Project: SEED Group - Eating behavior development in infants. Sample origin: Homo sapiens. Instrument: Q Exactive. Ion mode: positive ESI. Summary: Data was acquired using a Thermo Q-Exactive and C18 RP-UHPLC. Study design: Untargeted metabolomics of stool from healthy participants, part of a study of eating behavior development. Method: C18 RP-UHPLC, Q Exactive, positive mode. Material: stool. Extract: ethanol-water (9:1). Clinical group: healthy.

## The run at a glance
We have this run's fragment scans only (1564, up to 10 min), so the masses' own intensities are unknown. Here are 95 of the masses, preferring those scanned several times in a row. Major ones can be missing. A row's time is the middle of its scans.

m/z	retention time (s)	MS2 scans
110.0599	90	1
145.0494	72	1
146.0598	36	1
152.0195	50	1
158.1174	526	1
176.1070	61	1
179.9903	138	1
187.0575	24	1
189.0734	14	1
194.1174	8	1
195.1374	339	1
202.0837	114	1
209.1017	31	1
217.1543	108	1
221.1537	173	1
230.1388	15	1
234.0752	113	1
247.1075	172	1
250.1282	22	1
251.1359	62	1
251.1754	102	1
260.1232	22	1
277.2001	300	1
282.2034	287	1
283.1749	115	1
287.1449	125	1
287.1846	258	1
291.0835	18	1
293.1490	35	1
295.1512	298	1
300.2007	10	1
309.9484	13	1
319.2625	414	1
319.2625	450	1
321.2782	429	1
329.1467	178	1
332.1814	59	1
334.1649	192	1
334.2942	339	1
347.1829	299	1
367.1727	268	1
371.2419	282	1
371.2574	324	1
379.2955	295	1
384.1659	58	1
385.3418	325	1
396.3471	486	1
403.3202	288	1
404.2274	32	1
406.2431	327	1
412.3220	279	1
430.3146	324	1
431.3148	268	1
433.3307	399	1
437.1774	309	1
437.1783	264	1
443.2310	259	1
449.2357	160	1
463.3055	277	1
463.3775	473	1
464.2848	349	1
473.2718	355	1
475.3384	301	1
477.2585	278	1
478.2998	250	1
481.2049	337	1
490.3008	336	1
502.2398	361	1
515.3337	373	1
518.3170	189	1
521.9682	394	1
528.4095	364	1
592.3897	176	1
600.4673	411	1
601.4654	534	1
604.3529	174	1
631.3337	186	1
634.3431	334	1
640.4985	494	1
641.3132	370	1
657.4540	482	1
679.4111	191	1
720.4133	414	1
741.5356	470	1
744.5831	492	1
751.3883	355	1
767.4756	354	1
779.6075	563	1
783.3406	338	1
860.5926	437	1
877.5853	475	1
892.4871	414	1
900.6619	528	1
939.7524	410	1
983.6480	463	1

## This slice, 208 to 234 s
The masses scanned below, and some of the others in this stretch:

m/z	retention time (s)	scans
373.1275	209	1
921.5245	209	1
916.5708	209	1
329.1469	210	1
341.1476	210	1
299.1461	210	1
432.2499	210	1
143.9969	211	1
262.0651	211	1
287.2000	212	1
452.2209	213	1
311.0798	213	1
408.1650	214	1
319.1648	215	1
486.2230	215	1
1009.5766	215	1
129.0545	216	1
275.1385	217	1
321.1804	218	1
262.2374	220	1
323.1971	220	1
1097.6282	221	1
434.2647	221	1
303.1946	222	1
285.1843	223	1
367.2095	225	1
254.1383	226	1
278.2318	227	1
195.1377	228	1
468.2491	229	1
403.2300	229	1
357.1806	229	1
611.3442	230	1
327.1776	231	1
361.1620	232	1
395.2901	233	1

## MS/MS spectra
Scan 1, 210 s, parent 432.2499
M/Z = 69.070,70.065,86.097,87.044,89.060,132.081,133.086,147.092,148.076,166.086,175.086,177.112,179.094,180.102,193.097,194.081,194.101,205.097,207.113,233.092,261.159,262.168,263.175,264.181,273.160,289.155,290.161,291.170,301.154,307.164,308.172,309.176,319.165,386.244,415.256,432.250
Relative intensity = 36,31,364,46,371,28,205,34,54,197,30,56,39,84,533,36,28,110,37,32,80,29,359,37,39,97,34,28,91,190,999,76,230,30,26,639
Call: Fragments with one fitting formula: 89.060 C4H9O2+, 86.097 C5H12N+. Commonly read as 89.060 (polyethylene glycol unit), 86.097 (leucine or isoleucine immonium), though other structures fit. Tentative formulas, best first: C23H34N3O5+ 0.28. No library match.

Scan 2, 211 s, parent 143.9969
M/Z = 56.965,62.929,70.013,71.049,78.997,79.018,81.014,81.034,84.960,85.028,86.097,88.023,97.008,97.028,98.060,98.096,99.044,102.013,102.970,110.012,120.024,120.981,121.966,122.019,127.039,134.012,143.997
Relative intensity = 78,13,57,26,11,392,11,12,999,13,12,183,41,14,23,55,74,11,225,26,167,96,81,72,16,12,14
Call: Reads as inorganic or metal-containing ion. A better scan would help confirm this. Estimated probability 0.78.

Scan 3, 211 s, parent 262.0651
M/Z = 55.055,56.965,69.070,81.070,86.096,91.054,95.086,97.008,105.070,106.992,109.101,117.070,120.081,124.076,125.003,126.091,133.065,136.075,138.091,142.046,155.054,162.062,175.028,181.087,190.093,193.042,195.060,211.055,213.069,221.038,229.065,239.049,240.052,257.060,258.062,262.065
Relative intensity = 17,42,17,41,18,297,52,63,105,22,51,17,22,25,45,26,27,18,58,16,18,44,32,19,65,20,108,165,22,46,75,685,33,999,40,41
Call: Fragments with one fitting formula: 105.070 C8H9+, 91.054 C7H7+. Commonly read as 91.054 (benzyl or tropylium), though other structures fit. No confident formula. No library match.

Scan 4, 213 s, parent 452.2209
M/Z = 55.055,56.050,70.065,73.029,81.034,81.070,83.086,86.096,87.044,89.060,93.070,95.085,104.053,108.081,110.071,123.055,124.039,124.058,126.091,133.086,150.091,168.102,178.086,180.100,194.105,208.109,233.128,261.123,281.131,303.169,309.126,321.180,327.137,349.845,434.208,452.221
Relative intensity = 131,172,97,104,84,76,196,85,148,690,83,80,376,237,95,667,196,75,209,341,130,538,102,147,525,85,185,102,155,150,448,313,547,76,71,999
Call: Fragments with one fitting formula: 108.081 C7H10N+, 95.085 C7H11+, 93.070 C7H9+, 89.060 C4H9O2+, 87.044 C4H7O2+, 86.096 C5H12N+, 83.086 C6H11+, 81.070 C6H9+, 81.034 C5H5O+, 73.029 C3H5O2+, 70.065 C4H8N+, 56.050 C3H6N+, 55.055 C4H7+. Commonly read as 89.060 (polyethylene glycol unit), though other structures fit. Tentative formulas, best first: C22H34N3O5S+ 0.49. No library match.

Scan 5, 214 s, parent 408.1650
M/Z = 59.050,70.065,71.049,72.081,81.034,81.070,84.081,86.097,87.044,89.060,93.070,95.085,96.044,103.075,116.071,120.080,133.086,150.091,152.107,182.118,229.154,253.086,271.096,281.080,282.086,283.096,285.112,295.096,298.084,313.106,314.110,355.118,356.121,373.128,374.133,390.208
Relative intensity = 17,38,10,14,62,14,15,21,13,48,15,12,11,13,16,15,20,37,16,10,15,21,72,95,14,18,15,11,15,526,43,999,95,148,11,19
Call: [M+NH4]+ of C20H22O8; best candidate, uncertain: COc1cc(CCC(=O)O)cc(-c2cc(CCC(=O)O)cc(OC)c2O)c1O. Estimated probability 0.62. Likely class: Phenylpropanoic acids.
Fragment ions:
  81.034: C5H5O+
  89.060: C4H9O2+
  271.096: C16H15O4+ loss of C4H11NO4
  281.080: C17H13O4+
  313.106: C18H17O5+
  355.118: C20H19O6+ loss of 2 H2O + NH3
  373.128: C20H21O7+ loss of H2O + NH3
Structure candidates for C20H22O8 [M+NH4]+, most likely first:
  COc1cc(CCC(=O)O)cc(-c2cc(CCC(=O)O)cc(OC)c2O)c1O (0.62)
  other (0.38)

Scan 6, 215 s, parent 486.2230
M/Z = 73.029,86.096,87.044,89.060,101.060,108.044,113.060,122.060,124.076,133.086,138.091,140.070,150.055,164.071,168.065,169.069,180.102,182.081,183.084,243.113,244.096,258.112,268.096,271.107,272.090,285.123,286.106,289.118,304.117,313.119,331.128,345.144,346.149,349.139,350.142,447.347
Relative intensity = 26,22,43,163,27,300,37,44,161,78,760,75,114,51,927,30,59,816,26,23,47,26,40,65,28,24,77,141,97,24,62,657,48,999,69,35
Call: Fragments with one fitting formula: 89.060 C4H9O2+. Commonly read as 89.060 (polyethylene glycol unit), though other structures fit. Tentative formulas, best first: C25H32N3O7+ 0.20. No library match.

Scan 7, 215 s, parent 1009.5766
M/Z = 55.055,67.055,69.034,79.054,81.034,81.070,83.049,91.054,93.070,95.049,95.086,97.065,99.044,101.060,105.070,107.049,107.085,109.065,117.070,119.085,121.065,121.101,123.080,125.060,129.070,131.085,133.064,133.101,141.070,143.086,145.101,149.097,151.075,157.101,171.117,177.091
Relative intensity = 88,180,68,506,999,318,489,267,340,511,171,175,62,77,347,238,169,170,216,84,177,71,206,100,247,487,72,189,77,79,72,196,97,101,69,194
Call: [M+Na]+ of C44H90O23; best candidate, uncertain: OCCOCCOCCOCCOCCOCCOCCOCCOCCOCCOCCOCCOCCOCCOCCOCCOCCOCCOCCOCCOCCOCCO. This ion alone may not settle the call. Estimated probability 0.64.
Fragment ions:
  55.055: C4H7+
  67.055: C5H7+
  69.034: C4H5O+
  79.054: C6H7+
  81.034: C5H5O+
  81.070: C6H9+
  83.049: C5H7O+
  91.054: C7H7+
  93.070: C7H9+
  95.049: C6H7O+
  95.086: C7H11+
  97.065: C6H9O+
  99.044: C5H7O2+
  101.060: C5H9O2+
  105.070: C8H9+
  107.049: C7H7O+
  107.085: C8H11+
  109.065: C7H9O+
  117.070: C9H9+
  119.085: C9H11+
  121.065: C8H9O+
  121.101: C9H13+
  123.080: C8H11O+
  125.060: C7H9O2+
  129.070: C10H9+
  131.085: C10H11+
  133.064: C9H9O+
  141.070: C11H9+
  143.086: C11H11+
  145.101: C11H13+
  149.097: C10H13O+
  151.075: C9H11O2+
  157.101: C12H13+
  171.117: C13H15+
  177.091: C11H13O2+

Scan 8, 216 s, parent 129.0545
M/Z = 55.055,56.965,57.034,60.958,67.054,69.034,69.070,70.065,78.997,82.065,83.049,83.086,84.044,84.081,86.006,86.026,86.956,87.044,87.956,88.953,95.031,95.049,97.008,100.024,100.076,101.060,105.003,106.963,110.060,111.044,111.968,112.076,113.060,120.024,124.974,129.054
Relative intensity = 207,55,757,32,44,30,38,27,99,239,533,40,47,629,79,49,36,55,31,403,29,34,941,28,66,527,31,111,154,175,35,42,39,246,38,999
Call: Losses from the precursor: H2O to 111.044, CO to 101.060, CH2O2 to 83.049, C2H2O3 to 55.055. Fragments with one fitting formula: 87.044 C4H7O2+, 83.049 C5H7O+, 57.034 C3H5O+, 55.055 C4H7+. No confident formula. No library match.

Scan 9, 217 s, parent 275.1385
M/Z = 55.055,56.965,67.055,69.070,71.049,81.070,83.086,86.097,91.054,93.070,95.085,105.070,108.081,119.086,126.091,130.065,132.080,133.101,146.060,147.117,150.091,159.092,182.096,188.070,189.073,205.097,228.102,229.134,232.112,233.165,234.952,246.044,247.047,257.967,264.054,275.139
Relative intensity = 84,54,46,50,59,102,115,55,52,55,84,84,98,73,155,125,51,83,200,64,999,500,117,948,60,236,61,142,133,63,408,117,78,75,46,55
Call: Losses from the precursor: CH2O2 to 229.134. Tentative formulas, best first: C15H19N2O3+ 0.86. If right, neutral C15H18N2O3, [M+H]+. Under C15H19N2O3+: assigned ions: 229.134 C14H17N2O+, 228.102 C14H14NO2+, 205.097 C11H13N2O2+, 188.070 C11H10NO2+, 182.096 C13H12N+, 159.092 C10H11N2+, 150.091 C9H12NO+, 147.117 C11H15+, 146.060 C9H8NO+, 132.080 C9H10N+, 130.065 C9H8N+, 126.091 C7H12NO+, 119.086 C9H11+, 108.081 C7H10N+, 105.070 C8H9+, 95.085 C7H11+, 93.070 C7H9+, 91.054 C7H7+, 86.097 C5H12N+, 83.086 C6H11+, 81.070 C6H9+, 71.049 C4H7O+, 69.070 C5H9+, 67.055 C5H7+, 55.055 C4H7+. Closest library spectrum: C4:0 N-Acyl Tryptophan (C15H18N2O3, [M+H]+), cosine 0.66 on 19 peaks; too weak to name it. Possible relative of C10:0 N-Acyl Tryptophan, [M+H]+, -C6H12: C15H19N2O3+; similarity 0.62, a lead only.

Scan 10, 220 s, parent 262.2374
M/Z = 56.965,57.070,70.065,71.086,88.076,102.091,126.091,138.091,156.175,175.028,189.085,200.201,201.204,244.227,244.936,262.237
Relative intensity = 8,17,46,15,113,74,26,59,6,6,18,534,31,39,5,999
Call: [M+H]+ of C14H31NO3, probably 2-[2-(2-hydroxyethoxy)ethyl-octylamino]ethanol, CCCCCCCCN(CCO)CCOCCO. Estimated probability 0.70. Likely class: Organonitrogen compounds.
Fragment ions:
  70.065: C4H8N+
  88.076: C4H10NO+ loss of C10H22O2
  102.091: C5H12NO+ loss of C9H20O2
  126.091: C7H12NO+
  200.201: C12H26NO+ from *CCN(CCO)CCCCCCCC
  244.227: C14H30NO2+ loss of H2O
  262.237: C14H32NO3+ (precursor)
Structure candidates for C14H31NO3 [M+H]+, most likely first:
  2-[2-(2-hydroxyethoxy)ethyl-octylamino]ethanol, CCCCCCCCN(CCO)CCOCCO (0.70)
  other (0.30)

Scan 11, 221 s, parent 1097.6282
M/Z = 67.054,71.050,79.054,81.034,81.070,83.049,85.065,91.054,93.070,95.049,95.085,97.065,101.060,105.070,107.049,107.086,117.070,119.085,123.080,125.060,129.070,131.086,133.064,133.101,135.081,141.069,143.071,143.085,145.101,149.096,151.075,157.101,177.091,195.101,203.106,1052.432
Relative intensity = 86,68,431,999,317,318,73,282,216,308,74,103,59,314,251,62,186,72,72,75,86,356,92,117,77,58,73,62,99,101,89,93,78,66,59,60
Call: [M+Na]+ of C48H98O25; best candidate, uncertain: OCCOCCOCCOCCOCCOCCOCCOCCOCCOCCOCCOCCOCCOCCOCCOCCOCCOCCOCCOCCOCCOCCOCCOCCO. This ion alone may not settle the call. Estimated probability 0.65.
Fragment ions:
  67.054: C5H7+
  71.050: C4H7O+
  79.054: C6H7+
  81.034: C5H5O+
  81.070: C6H9+
  83.049: C5H7O+
  85.065: C5H9O+
  91.054: C7H7+
  93.070: C7H9+
  95.049: C6H7O+
  95.085: C7H11+
  97.065: C6H9O+
  101.060: C5H9O2+
  105.070: C8H9+
  107.049: C7H7O+
  107.086: C8H11+
  117.070: C9H9+
  119.085: C9H11+
  123.080: C8H11O+
  125.060: C7H9O2+
  129.070: C10H9+
  131.086: C10H11+
  133.064: C9H9O+
  135.081: C9H11O+
  143.071: C7H11O3+
  143.085: C11H11+
  145.101: C11H13+
  149.096: C10H13O+
  151.075: C9H11O2+
  157.101: C12H13+
  177.091: C11H13O2+
  195.101: C11H15O3+
  203.106: C13H15O2+

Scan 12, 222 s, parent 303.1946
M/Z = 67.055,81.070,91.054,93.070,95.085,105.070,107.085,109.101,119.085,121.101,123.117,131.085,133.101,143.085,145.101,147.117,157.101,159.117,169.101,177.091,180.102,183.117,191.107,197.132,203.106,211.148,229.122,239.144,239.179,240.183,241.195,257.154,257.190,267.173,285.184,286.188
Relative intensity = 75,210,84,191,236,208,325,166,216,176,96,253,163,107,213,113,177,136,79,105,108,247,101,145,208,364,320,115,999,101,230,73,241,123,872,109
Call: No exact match. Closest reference: parthenolide, C=C1C(=O)OC2C1CCC(C)=CCCC1(C)OC21 ([M+H]+ 249.1485), shifted by +54.0470 (+C4H6). Ion C19H27O3+, neutral C19H26O3. The formula is firmer than the structure.
Fragment ions:
  67.055: C5H7+
  81.070: C6H9+
  91.054: C7H7+
  93.070: C7H9+
  95.085: C7H11+
  105.070: C8H9+ loss of C11H18O3
  107.085: C8H11+ loss of C11H16O3
  109.101: C8H13+ loss of C11H14O3
  119.085: C9H11+ loss of C10H16O3
  121.101: C9H13+ loss of C10H14O3
  123.117: C9H15+ loss of C10H12O3
  131.085: C10H11+ loss of C9H16O3
  143.085: C11H11+ loss of C8H16O3
  145.101: C11H13+ loss of C8H14O3
  147.117: C11H15+ loss of C8H12O3
  157.101: C12H13+ loss of C7H14O3
  159.117: C12H15+ loss of C7H12O3
  183.117: C14H15+ loss of C5H12O3
  191.107: C12H15O2+ loss of C7H12O
  197.132: C15H17+ loss of C4H10O3
  203.106: C13H15O2+ loss of C6H12O
  211.148: C16H19+ loss of C3H8O3
  229.122: C15H17O2+ loss of C4H10O
  239.179: C18H23+ loss of CH2O2 + H2O
  241.195: C18H25+ loss of CH2O3
  257.154: C17H21O2+ loss of C2H6O
  257.190: C18H25O+ loss of CH2O2
  267.173: C19H23O+ loss of 2 H2O
  285.184: C19H25O2+ loss of H2O

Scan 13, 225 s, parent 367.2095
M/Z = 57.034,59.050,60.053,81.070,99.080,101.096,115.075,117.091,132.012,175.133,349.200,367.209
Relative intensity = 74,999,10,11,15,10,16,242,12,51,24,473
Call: Likely formula C18H32O6 ([M+Na]+, ion C18H32NaO6+). Estimated probability 0.82.
Fragment ions:
  57.034: C3H5O+
  59.050: C3H7O+
  117.091: C6H13O2+
  175.133: C9H19O3+ loss of C9H13NaO3
  367.209: C18H32NaO6+ (precursor)

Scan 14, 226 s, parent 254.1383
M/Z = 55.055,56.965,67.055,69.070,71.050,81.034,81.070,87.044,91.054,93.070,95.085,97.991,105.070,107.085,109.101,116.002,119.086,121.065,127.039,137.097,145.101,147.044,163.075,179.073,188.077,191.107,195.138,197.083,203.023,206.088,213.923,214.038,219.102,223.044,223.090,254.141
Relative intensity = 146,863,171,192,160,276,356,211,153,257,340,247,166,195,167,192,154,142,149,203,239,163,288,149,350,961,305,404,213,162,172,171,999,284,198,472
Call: Likely formula C13H16O4 ([M+NH4]+, ion C13H20NO4+). Estimated probability 0.96.
Fragment ions:
  55.055: C4H7+ loss of C9H13NO4
  67.055: C5H7+ loss of C8H13NO4
  69.070: C5H9+ loss of C8H11NO4
  71.050: C4H7O+ loss of C9H13NO3
  81.034: C5H5O+ loss of C8H15NO3
  81.070: C6H9+ loss of C7H11NO4
  87.044: C4H7O2+ loss of C9H13NO2
  91.054: C7H7+ loss of C6H13NO4
  93.070: C7H9+ loss of C6H11NO4
  95.085: C7H11+ loss of C6H9NO4
  105.070: C8H9+ loss of C5H11NO4
  107.085: C8H11+ loss of C5H9NO4
  109.101: C8H13+ loss of C5H7NO4
  119.086: C9H11+ loss of C4H9NO4
  121.065: C8H9O+ loss of C5H11NO3
  127.039: C6H7O3+ loss of C7H13NO
  137.097: C9H13O+ loss of C4H7NO3
  145.101: C11H13+ loss of C2H7NO4
  163.075: C10H11O2+ loss of C3H9NO2
  191.107: C12H15O2+ loss of CH5NO2
  195.138: C12H19O2+ loss of CHNO2
  219.102: C13H15O3+ loss of H2O + NH3
  254.141: C13H20NO4+ (precursor)
Structure candidates for C13H16O4 [M+NH4]+, most likely first:
  Ibuprofen carboxy acid, CC(Cc1ccc(C(C)C(=O)O)cc1)C(=O)O (0.14)
  other (0.86)

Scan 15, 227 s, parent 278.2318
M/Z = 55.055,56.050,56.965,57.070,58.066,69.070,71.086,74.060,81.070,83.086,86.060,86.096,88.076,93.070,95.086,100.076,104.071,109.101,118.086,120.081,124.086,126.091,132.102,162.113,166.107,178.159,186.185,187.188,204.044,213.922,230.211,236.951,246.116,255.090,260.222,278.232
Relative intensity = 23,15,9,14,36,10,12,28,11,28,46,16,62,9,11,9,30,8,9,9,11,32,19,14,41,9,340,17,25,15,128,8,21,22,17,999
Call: Likely formula C14H31NO4 ([M+H]+, ion C14H32NO4+). Estimated probability 0.89. Likely class: Organonitrogen compounds.
Fragment ions:
  55.055: C4H7+
  56.050: C3H6N+
  57.070: C4H9+
  58.066: C3H8N+
  74.060: C3H8NO+
  83.086: C6H11+
  86.060: C4H8NO+
  86.096: C5H12N+ loss of C9H20O4
  88.076: C4H10NO+ loss of C10H22O3
  104.071: C4H10NO2+ loss of C10H22O2
  126.091: C7H12NO+
  132.102: C6H14NO2+ loss of C8H18O2
  162.113: C7H16NO3+ loss of C7H16O
  166.107: C6H16NO4+ loss of C8H16
  186.185: C11H24NO+ loss of C3H8O3
  230.211: C13H28NO2+ loss of CH4O2
  260.222: C14H30NO3+ loss of H2O
  278.232: C14H32NO4+ (precursor)
Structure candidates for C14H31NO4 [M+H]+, most likely first:
  CCCCCCCC[N+]([O-])(CCO)CCOCCO (in silico) (0.18)
  3-[2,3-dihydroxypropyl(octyl)amino]propane-1,2-diol, CCCCCCCCN(CC(O)CO)CC(O)CO (0.04)
  other (0.78)

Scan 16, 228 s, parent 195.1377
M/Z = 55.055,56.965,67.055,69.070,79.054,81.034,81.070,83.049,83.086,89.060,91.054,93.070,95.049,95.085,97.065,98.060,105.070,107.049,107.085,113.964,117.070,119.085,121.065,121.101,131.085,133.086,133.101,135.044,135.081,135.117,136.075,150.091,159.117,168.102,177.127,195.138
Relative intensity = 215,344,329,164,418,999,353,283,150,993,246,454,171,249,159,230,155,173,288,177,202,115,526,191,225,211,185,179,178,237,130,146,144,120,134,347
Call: Likely formula C12H18O2 ([M+H]+, ion C12H19O2+). Estimated probability 0.74.
Fragment ions:
  55.055: C4H7+ loss of C8H12O2
  67.055: C5H7+ loss of C7H12O2
  69.070: C5H9+ loss of C7H10O2
  79.054: C6H7+ loss of C6H12O2
  81.034: C5H5O+ loss of C7H14O
  81.070: C6H9+ loss of C6H10O2
  83.049: C5H7O+ loss of C7H12O
  83.086: C6H11+ loss of C6H8O2
  91.054: C7H7+ loss of C5H12O2
  93.070: C7H9+ loss of C5H10O2
  95.049: C6H7O+ loss of C6H12O
  95.085: C7H11+ loss of C5H8O2
  97.065: C6H9O+ loss of C6H10O
  105.070: C8H9+ loss of C4H10O2
  107.049: C7H7O+ loss of C5H12O
  107.085: C8H11+ loss of C4H8O2
  117.070: C9H9+
  119.085: C9H11+ loss of C3H8O2
  121.065: C8H9O+ loss of C4H10O
  121.101: C9H13+ loss of C3H6O2
  131.085: C10H11+
  135.081: C9H11O+ loss of C3H8O
  135.117: C10H15+ loss of C2H4O2
  159.117: C12H15+ loss of 2 H2O
  177.127: C12H17O+ loss of H2O
  195.138: C12H19O2+ (precursor)

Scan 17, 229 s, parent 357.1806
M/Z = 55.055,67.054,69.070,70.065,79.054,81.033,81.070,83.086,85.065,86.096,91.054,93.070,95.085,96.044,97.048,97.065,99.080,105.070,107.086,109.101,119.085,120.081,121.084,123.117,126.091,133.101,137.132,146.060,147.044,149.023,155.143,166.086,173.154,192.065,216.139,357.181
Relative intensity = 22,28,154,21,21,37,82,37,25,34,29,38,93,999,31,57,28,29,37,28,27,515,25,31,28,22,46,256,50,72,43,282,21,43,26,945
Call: Likely formula C20H24N2O4 ([M+H]+, ion C20H25N2O4+). Estimated probability 0.83. Likely class: Carboxylic acids and derivatives.
Fragment ions:
  69.070: C5H9+
  81.070: C6H9+
  95.085: C7H11+
  96.044: C5H6NO+
  97.065: C6H9O+
  120.081: C8H10N+
  137.132: C10H17+
  146.060: C9H8NO+
  147.044: C9H7O2+
  149.023: C8H5O3+
  155.143: C10H19O+
  166.086: C9H12NO2+ loss of C11H13NO2
  192.065: C10H10NO3+ loss of C10H15NO
  357.181: C20H25N2O4+ (precursor)

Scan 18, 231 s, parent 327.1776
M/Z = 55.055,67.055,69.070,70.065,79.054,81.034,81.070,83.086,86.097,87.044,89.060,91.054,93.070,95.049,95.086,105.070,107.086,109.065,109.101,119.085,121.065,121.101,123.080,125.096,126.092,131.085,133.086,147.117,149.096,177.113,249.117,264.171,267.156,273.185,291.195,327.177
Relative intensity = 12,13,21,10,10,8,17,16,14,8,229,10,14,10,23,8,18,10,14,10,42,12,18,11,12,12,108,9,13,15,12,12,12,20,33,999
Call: Likely formula C15H28O6 ([M+Na]+, ion C15H28NaO6+). Estimated probability 0.76.
Fragment ions:
  55.055: C4H7+
  67.055: C5H7+
  69.070: C5H9+
  79.054: C6H7+
  81.070: C6H9+
  83.086: C6H11+
  89.060: C4H9O2+
  91.054: C7H7+
  93.070: C7H9+
  95.049: C6H7O+
  95.086: C7H11+
  107.086: C8H11+
  109.065: C7H9O+
  109.101: C8H13+
  119.085: C9H11+
  121.065: C8H9O+
  121.101: C9H13+
  123.080: C8H11O+
  125.096: C8H13O+
  131.085: C10H11+
  149.096: C10H13O+
  177.113: C8H17O4+ loss of C7H11NaO2
  267.156: C13H24NaO4+ loss of C2H4O2
  327.177: C15H28NaO6+ (precursor)

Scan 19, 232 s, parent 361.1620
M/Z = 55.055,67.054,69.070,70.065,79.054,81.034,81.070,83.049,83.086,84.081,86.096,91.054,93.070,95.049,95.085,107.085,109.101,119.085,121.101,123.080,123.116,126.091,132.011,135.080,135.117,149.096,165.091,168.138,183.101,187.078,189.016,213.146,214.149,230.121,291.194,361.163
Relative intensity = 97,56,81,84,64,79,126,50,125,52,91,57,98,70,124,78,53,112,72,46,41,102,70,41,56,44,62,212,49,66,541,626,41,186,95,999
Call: Fragments with one fitting formula: 168.138 C10H18NO+, 149.096 C10H13O+, 135.117 C10H15+, 126.091 C7H12NO+, 123.116 C9H15+, 121.101 C9H13+, 119.085 C9H11+, 109.101 C8H13+, 107.085 C8H11+, 95.085 C7H11+, 95.049 C6H7O+, 93.070 C7H9+, 91.054 C7H7+, 86.096 C5H12N+, 84.081 C5H10N+, 83.086 C6H11+, 81.070 C6H9+, 81.034 C5H5O+, 79.054 C6H7+, 70.065 C4H8N+, 69.070 C5H9+, 67.054 C5H7+, 55.055 C4H7+. No confident formula. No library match.

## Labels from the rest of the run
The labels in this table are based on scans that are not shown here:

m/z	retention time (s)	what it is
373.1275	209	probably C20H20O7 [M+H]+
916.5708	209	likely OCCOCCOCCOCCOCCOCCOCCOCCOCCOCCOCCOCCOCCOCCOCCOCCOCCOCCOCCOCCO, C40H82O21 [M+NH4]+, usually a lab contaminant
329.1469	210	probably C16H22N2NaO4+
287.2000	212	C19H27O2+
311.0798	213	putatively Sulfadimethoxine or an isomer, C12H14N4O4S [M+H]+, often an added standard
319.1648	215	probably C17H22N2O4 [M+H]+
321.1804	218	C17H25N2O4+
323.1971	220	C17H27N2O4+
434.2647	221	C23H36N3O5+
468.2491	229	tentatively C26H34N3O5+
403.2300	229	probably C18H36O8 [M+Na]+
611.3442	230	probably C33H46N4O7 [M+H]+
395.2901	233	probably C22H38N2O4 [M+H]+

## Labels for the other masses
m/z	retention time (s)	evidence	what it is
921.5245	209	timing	probably [M+Na]+ of the molecule that gives 916.5708 (C40H82O21), usually a lab contaminant
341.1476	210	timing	probably [M+Na]+ of the molecule that gives 319.1648 (C17H22N2O4)
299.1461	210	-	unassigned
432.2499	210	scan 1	unassigned
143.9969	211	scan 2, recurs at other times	probably an inorganic or metal-containing ion (perhaps background, or a peak's tail)
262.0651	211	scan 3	unassigned
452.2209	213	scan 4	unassigned
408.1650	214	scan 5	tentatively COc1cc(CCC(=O)O)cc(-c2cc(CCC(=O)O)cc(OC)c2O)c1O, C20H22O8 [M+NH4]+
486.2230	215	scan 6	unassigned
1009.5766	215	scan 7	tentatively OCCOCCOCCOCCOCCOCCOCCOCCOCCOCCOCCOCCOCCOCCOCCOCCOCCOCCOCCOCCOCCOCCO, C44H90O23 [M+Na]+, usually a lab contaminant
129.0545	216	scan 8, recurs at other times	unassigned (perhaps background, or a peak's tail)
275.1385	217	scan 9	unassigned
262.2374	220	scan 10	likely 2-[2-(2-hydroxyethoxy)ethyl-octylamino]ethanol, C14H31NO3 [M+H]+, usually a lab contaminant
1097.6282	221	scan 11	tentatively OCCOCCOCCOCCOCCOCCOCCOCCOCCOCCOCCOCCOCCOCCOCCOCCOCCOCCOCCOCCOCCOCCOCCOCCO, C48H98O25 [M+Na]+, usually a lab contaminant
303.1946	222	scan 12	probably C19H26O3 [M+H]+
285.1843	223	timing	probably [M+H-H2O]+ of the molecule that gives 303.1946 (C19H26O3)
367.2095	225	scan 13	probably C18H32O6 [M+Na]+
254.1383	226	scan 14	probably C13H16O4 [M+NH4]+
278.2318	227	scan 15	probably C14H31NO4 [M+H]+
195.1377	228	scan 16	probably C12H18O2 [M+H]+
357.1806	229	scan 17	probably C20H24N2O4 [M+H]+
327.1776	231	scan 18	probably C15H28O6 [M+Na]+
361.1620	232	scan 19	unassigned

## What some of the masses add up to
- At 209 s, 2 masses probably come from one molecule, likely OCCOCCOCCOCCOCCOCCOCCOCCOCCOCCOCCOCCOCCOCCOCCOCCOCCOCCOCCOCCO (C40H82O21), usually a lab contaminant: 916.5708 [M+NH4]+ and 921.5245 [M+Na]+.
- At 215 s, 2 masses probably come from one molecule, C17H22N2O4: 319.1648 [M+H]+ and 341.1476 [M+Na]+.
- At 222 s, 2 masses probably come from one molecule, C19H26O3: 303.1946 [M+H]+ and 285.1843 [M+H-H2O]+.